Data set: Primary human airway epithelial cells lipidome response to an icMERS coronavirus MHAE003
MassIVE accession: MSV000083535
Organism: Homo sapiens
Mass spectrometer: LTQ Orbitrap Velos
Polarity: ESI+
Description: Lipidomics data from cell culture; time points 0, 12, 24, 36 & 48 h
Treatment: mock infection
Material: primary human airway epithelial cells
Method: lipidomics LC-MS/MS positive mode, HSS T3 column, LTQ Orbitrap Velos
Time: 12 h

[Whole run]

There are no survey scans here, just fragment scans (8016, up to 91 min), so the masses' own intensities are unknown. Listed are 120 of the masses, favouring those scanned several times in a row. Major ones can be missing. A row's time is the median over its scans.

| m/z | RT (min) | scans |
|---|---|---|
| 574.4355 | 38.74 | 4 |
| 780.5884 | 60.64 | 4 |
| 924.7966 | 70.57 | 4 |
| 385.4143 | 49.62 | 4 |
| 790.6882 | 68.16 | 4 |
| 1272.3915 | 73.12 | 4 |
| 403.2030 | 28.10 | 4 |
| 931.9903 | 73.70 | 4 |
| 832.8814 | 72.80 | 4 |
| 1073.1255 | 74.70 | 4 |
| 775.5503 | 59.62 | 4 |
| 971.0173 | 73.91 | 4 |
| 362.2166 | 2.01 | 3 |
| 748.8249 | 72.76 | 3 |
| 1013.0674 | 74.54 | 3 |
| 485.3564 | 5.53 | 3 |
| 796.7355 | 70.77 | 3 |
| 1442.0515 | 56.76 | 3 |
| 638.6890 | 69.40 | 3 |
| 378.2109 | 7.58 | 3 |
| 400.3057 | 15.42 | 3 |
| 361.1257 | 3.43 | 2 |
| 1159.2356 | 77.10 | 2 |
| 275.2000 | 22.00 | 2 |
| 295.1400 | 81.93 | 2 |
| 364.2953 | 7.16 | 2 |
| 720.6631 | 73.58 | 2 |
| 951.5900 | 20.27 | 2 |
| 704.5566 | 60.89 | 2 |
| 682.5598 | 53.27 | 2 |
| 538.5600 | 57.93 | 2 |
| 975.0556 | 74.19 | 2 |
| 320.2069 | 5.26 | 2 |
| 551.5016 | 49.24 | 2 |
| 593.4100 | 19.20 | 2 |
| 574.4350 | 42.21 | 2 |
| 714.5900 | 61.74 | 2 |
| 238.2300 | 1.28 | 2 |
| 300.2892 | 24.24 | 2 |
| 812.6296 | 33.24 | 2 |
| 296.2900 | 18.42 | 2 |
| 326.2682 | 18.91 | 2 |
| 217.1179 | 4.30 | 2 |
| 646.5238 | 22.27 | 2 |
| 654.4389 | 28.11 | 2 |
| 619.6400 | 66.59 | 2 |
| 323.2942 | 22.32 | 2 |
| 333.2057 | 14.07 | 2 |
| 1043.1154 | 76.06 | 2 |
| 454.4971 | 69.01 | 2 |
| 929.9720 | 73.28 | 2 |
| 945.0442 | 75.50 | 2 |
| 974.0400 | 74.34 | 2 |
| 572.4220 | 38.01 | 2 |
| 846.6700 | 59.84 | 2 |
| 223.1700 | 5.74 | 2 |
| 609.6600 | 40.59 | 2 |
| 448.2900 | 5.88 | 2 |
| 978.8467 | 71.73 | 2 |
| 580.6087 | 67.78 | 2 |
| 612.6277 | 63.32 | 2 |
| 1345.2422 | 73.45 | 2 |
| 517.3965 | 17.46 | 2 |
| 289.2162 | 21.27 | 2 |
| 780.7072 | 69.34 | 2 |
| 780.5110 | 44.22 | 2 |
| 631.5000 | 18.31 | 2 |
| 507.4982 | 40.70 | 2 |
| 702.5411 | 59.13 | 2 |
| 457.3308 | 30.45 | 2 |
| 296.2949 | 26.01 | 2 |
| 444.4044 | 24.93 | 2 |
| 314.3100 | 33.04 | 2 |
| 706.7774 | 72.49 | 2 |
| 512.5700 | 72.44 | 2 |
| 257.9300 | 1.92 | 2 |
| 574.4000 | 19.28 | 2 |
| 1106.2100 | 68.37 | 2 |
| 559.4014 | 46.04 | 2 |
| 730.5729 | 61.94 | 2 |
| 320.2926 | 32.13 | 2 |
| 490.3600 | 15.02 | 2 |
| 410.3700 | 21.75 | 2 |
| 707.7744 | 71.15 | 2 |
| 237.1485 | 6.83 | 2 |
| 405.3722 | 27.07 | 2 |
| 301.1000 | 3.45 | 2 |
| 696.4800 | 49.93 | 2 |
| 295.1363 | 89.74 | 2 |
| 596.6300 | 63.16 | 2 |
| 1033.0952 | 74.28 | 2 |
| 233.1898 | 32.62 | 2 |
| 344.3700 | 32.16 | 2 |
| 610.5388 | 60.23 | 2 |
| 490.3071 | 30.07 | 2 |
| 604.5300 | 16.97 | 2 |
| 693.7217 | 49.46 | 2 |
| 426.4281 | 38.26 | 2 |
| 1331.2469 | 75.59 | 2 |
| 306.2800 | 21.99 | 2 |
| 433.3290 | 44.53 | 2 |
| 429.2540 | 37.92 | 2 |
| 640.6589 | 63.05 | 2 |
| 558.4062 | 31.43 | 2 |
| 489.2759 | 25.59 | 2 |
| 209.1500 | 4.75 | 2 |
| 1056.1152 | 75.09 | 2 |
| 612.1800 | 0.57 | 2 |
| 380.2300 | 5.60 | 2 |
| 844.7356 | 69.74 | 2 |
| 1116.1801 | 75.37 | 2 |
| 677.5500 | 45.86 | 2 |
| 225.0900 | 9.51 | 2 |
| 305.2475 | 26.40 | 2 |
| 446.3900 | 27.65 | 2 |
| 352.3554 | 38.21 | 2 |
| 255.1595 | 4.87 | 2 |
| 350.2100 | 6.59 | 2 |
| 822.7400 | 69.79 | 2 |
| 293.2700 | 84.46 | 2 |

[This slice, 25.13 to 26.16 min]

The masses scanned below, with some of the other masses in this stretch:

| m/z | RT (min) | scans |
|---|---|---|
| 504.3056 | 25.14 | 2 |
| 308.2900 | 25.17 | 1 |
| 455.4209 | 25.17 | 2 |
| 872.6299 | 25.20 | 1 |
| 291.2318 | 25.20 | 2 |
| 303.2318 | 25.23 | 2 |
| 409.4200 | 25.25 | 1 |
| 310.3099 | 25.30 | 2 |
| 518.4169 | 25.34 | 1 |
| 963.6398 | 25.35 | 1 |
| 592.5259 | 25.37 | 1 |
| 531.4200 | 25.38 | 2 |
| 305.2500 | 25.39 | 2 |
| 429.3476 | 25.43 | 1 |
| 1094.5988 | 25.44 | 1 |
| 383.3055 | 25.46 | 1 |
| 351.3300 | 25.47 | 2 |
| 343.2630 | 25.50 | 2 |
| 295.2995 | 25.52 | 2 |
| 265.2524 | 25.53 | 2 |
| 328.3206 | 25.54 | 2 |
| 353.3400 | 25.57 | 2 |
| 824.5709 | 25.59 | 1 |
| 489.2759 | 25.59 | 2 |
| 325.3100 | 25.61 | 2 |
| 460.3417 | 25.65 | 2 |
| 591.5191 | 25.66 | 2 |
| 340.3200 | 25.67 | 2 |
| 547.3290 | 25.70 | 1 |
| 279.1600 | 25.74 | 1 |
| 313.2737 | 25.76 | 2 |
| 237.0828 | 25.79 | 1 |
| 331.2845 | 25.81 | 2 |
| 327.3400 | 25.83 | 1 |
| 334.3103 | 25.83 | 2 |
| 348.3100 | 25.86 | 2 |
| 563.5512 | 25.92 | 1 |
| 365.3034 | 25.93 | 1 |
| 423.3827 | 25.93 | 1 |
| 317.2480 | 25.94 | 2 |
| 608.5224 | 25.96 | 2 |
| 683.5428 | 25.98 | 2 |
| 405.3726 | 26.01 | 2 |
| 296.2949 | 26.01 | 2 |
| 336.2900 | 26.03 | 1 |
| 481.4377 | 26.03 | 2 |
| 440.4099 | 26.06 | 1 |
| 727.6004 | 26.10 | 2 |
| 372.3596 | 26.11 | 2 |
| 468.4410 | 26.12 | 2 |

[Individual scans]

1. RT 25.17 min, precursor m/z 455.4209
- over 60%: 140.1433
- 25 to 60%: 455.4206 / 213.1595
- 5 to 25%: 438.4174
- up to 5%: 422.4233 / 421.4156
Small ions: 140.1433 C9H18N+. Candidate ion formulas, none certain: C27H55N2O3+ 0.26. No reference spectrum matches.

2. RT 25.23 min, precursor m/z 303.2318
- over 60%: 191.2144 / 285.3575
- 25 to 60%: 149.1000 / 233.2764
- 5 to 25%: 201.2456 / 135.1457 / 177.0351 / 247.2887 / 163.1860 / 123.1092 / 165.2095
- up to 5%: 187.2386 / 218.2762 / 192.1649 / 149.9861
Ion formula C20H31O2+; adduct and structure open. This scan alone may not settle the call. Some main peaks are unassigned, so the spectrum may be mixed.

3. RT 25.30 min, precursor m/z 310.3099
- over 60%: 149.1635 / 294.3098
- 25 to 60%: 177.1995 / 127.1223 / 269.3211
Tentative composition C20H40NO+. Some main peaks are unassigned, so the spectrum may be mixed.

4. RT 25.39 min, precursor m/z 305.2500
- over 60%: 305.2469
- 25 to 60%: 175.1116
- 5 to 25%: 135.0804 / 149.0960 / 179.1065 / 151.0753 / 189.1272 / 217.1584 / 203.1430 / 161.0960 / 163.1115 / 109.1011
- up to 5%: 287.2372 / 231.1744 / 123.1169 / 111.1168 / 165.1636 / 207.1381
Formula: undetermined. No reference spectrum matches.

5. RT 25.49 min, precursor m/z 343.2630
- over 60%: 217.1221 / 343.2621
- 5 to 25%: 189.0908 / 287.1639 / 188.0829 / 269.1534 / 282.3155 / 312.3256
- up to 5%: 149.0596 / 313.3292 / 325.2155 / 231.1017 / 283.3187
Candidate ion formulas, none certain: C23H35O2+ 0.57. Under C23H35O2+: assigned product ions: 217.1221 C14H17O2+, 189.0908 C12H13O2+, 149.0596 C9H9O2+. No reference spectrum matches.

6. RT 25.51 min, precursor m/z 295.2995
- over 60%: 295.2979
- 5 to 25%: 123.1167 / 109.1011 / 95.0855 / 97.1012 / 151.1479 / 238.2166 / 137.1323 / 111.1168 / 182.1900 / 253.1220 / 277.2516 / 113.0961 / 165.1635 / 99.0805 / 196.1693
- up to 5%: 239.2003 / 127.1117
Tentative composition C20H39O+.
Peak assignments:
  295.2979: C20H39O+ precursor
  165.1635: C12H21+
  151.1479: C11H19+
  137.1323: C10H17+
  127.1117: C8H15O+
  123.1167: C9H15+
  113.0961: C7H13O+
  111.1168: C8H15+
  109.1011: C8H13+
  99.0805: C6H11O+
  97.1012: C7H13+
  95.0855: C7H11+

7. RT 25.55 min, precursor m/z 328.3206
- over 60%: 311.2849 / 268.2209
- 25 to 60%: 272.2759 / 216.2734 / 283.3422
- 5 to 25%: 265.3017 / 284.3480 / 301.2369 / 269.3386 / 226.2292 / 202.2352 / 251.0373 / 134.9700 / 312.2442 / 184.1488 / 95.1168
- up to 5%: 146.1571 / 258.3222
Ion formula C20H42NO2+; adduct and structure open. Some main peaks are unassigned, so the spectrum may be mixed.

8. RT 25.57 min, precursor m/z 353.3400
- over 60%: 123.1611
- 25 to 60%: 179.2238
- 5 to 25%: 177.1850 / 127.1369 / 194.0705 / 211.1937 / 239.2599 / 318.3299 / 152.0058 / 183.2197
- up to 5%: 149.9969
Ion formula C23H45O2+; adduct and structure open. This scan alone may not settle the call. Some main peaks are unassigned, so the spectrum may be mixed.

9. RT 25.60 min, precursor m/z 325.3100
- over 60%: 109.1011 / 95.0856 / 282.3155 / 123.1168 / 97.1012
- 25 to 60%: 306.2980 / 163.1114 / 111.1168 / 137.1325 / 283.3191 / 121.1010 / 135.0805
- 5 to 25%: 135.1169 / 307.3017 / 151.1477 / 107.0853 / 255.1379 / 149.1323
Likely formula C21H40O2 ([M+H]+, ion C21H41O2+).
Peak assignments:
  151.1477: C11H19+
  149.1323: C11H17+
  137.1325: C10H17+
  135.1169: C10H15+
  123.1168: C9H15+
  121.1010: C9H13+
  111.1168: C8H15+
  109.1011: C8H13+
  107.0853: C8H11+
  97.1012: C7H13+
  95.0856: C7H11+

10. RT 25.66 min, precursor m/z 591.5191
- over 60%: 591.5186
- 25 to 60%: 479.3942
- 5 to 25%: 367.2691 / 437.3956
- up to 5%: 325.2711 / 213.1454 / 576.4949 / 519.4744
Likely inorganic or metal-containing ion. This scan alone may not settle the call.

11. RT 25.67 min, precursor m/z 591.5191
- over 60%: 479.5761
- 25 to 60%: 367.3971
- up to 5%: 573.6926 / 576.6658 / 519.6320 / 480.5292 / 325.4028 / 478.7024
Likely inorganic or metal-containing ion. This scan alone may not settle the call.

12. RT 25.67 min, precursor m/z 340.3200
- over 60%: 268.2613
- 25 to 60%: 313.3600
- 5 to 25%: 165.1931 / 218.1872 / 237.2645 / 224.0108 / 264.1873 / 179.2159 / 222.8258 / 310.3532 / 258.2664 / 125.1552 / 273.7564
Tentative composition C21H42NO2+.

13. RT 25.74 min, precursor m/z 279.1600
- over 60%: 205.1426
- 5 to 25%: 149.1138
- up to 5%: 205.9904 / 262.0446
Tentative composition C16H23O4+. This scan alone may not settle the call.

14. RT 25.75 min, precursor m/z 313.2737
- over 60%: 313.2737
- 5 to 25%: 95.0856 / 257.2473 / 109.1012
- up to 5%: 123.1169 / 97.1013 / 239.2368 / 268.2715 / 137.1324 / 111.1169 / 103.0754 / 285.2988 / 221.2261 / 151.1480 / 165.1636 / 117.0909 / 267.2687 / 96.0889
Probably MG 16:0, C19H38O4, as [M+H-H2O]+.
Peak assignments:
  313.2737: C19H37O3+ precursor
  267.2687: C18H35O+
  257.2473: C16H33O2+
  239.2368: C16H31O+
  221.2261: C16H29+
  165.1636: C12H21+
  151.1480: C11H19+
  137.1324: C10H17+
  123.1169: C9H15+
  117.0909: C6H13O2+
  111.1169: C8H15+
  109.1012: C8H13+
  103.0754: C5H11O2+
  97.1013: C7H13+
  95.0856: C7H11+

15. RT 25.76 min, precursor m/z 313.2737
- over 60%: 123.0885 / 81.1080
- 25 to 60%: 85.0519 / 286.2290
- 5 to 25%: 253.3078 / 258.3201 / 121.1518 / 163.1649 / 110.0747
Ion formula C19H37O3+; adduct and structure open. This scan alone may not settle the call. Some main peaks are unassigned, so the spectrum may be mixed.

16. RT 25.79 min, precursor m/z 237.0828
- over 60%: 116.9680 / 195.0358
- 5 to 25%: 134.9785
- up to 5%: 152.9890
Likely inorganic or metal-containing ion.

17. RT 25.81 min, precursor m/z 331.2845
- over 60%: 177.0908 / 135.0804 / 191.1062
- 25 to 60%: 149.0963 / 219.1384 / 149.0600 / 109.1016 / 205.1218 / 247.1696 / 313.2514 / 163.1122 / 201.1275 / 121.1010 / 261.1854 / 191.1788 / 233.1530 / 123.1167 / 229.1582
Likely formula C19H38O4 ([M+H]+, ion C19H39O4+).

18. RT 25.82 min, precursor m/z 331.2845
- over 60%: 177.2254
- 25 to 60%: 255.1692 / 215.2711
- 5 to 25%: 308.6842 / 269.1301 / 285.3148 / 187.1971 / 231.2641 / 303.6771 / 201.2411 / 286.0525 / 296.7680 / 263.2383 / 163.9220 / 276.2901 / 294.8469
Tentative composition C19H39O4+. This scan alone may not settle the call. Some main peaks are unassigned, so the spectrum may be mixed.

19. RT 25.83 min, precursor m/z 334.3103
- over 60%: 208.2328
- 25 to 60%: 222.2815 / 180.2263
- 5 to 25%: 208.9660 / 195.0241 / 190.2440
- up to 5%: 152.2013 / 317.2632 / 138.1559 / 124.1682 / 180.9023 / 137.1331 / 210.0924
Ion formula C22H40NO+; adduct and structure open. This scan alone may not settle the call. Some main peaks are unassigned, so the spectrum may be mixed.

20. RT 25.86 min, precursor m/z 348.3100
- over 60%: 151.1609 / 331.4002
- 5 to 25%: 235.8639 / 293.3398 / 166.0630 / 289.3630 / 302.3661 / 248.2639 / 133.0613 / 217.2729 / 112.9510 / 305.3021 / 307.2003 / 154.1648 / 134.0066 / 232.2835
Tentative composition C19H42NO4+. Another ion of the same compound would help confirm this. Some main peaks are unassigned, so the spectrum may be mixed.

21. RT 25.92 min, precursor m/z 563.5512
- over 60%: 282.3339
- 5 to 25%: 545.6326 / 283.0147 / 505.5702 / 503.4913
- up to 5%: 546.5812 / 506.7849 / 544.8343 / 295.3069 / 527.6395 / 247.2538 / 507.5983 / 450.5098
Tentative composition C36H71N2O2+. This scan alone may not settle the call. Some main peaks are unassigned, so the spectrum may be mixed.

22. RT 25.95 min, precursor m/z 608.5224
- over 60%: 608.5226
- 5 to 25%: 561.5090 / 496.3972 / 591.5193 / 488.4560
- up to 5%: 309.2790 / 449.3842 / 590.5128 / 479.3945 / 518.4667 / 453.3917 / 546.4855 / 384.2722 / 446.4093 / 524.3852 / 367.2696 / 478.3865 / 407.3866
Losses from the precursor: H2O to 590.5128. Candidate ion formulas, none certain: C37H70NO5+ 0.83. Under C37H70NO5+: fragments: 590.5128 C37H68NO4+, 546.4855 C35H64NO3+, 496.3972 C29H54NO5+, 478.3865 C29H52NO4+, 453.3917 C28H53O4+, 407.3866 C27H51O2+, 384.2722 C21H38NO5+, 309.2790 C20H37O2+. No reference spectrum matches.

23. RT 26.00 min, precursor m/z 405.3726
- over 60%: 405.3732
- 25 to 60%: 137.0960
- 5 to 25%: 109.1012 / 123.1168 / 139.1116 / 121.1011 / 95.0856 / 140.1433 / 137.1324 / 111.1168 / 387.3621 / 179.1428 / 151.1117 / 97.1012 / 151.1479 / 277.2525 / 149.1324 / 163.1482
Tentative composition C27H49O2+.
Peak assignments:
  405.3732: C27H49O2+ precursor
  387.3621: C27H47O+
  277.2525: C19H33O+
  179.1428: C12H19O+
  163.1482: C12H19+
  151.1479: C11H19+
  151.1117: C10H15O+
  149.1324: C11H17+
  139.1116: C9H15O+
  137.1324: C10H17+
  137.0960: C9H13O+
  123.1168: C9H15+
  121.1011: C9H13+
  111.1168: C8H15+
  109.1012: C8H13+
  97.1012: C7H13+
  95.0856: C7H11+

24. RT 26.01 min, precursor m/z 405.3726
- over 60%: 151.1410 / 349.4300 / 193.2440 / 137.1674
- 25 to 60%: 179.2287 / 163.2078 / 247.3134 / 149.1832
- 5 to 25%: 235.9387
Tentative composition C27H49O2+. This scan alone may not settle the call. Some main peaks are unassigned, so the spectrum may be mixed.

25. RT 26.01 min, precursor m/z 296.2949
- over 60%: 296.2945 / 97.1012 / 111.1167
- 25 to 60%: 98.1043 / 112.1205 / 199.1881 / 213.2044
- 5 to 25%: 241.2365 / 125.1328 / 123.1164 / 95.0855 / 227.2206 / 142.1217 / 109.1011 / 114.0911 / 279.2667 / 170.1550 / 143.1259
Tentative composition C19H38NO+.
Peak assignments:
  296.2945: C19H38NO+ precursor
  279.2667: C19H35O+
  170.1550: C10H20NO+
  142.1217: C8H16NO+
  125.1328: C9H17+
  123.1164: C9H15+
  114.0911: C6H12NO+
  111.1167: C8H15+
  109.1011: C8H13+
  97.1012: C7H13+
  95.0855: C7H11+

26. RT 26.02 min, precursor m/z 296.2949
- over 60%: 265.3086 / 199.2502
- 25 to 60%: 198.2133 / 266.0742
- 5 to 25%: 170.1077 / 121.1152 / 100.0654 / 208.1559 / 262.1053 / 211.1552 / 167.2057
Tentative composition C19H38NO+. This scan alone may not settle the call. Some main peaks are unassigned, so the spectrum may be mixed.

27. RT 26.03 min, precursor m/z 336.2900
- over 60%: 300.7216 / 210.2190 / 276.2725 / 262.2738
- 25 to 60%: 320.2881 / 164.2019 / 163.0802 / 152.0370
Tentative composition C21H38NO2+. Some main peaks are unassigned, so the spectrum may be mixed.

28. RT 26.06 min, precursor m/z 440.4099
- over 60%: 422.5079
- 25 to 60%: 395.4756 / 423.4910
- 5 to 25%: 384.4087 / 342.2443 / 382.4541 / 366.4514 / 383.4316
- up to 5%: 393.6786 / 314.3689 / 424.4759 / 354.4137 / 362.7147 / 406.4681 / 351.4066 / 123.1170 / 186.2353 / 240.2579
Tentative composition C27H54NO3+. This scan alone may not settle the call. Some main peaks are unassigned, so the spectrum may be mixed.

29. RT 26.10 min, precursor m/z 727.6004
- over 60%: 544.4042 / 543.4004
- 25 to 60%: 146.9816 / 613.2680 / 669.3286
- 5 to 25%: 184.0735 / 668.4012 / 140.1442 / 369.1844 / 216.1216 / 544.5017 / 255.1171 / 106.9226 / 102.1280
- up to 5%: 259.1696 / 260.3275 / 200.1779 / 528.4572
Small ions: 140.1442 C9H18N+, 102.1280 C6H16N+. Formula: undetermined. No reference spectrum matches.

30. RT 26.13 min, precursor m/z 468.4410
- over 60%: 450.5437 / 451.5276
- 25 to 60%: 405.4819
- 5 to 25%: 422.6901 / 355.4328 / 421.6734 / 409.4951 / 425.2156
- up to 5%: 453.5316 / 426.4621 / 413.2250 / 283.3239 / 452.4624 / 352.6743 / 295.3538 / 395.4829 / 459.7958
Tentative composition C29H58NO3+. This scan alone may not settle the call. Some main peaks are unassigned, so the spectrum may be mixed.

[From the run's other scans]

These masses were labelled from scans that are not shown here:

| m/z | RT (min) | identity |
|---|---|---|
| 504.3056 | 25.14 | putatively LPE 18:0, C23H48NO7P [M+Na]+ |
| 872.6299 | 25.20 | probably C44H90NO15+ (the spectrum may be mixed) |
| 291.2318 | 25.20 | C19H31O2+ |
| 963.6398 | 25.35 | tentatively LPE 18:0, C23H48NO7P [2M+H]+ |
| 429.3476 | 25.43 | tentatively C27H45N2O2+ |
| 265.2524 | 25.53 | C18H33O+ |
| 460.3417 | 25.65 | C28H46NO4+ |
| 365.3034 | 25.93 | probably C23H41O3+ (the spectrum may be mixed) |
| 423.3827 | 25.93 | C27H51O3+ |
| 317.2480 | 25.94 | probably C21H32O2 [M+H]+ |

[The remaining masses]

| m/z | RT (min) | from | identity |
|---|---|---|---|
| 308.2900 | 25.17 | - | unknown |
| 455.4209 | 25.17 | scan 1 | unknown |
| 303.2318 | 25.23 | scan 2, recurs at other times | probably C20H31O2+ (the spectrum may be mixed) (perhaps background, or a peak's tail) |
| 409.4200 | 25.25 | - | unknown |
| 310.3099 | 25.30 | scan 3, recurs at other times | tentatively C20H40NO+ (the spectrum may be mixed) (perhaps background, or a peak's tail) |
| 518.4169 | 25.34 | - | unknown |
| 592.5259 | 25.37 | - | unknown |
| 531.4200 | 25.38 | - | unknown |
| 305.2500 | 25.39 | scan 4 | unknown |
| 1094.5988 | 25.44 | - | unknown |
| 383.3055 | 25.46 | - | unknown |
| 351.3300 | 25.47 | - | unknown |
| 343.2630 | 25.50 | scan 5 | unknown |
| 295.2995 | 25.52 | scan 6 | tentatively C20H39O+ |
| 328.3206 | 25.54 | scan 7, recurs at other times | probably C20H42NO2+ (the spectrum may be mixed) (perhaps background, or a peak's tail) |
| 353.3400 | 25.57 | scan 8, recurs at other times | probably C23H45O2+ (the spectrum may be mixed) (perhaps background, or a peak's tail) |
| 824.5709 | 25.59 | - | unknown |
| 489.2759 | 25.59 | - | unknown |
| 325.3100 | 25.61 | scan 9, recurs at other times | probably C21H40O2 [M+H]+ (perhaps background, or a peak's tail) |
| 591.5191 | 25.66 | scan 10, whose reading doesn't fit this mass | unknown |
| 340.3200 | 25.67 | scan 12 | tentatively C21H42NO2+ |
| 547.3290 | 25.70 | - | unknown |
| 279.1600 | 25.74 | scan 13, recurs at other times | tentatively C16H23O4+ (perhaps background, or a peak's tail) |
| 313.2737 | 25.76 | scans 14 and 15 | likely MG 16:0, C19H38O4 [M+H-H2O]+ |
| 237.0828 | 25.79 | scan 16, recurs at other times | probably an inorganic or metal-containing ion (perhaps background, or a peak's tail) |
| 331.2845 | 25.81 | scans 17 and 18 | probably C19H38O4 [M+H]+ |
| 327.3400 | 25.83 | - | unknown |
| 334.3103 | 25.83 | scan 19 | probably C22H40NO+ (the spectrum may be mixed) |
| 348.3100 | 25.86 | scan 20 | tentatively C19H42NO4+ (the spectrum may be mixed) |
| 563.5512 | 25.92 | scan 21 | tentatively C36H71N2O2+ (the spectrum may be mixed) |
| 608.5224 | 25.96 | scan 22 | unknown |
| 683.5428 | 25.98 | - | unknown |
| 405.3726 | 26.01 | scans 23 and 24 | tentatively C27H49O2+ |
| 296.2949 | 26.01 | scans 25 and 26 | tentatively C19H38NO+ |
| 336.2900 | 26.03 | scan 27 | tentatively C21H38NO2+ (the spectrum may be mixed) |
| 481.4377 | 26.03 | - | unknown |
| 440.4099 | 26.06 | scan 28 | tentatively C27H54NO3+ (the spectrum may be mixed) |
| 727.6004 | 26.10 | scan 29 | unknown |
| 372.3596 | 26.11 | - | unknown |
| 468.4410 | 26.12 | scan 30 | tentatively C29H58NO3+ (the spectrum may be mixed) |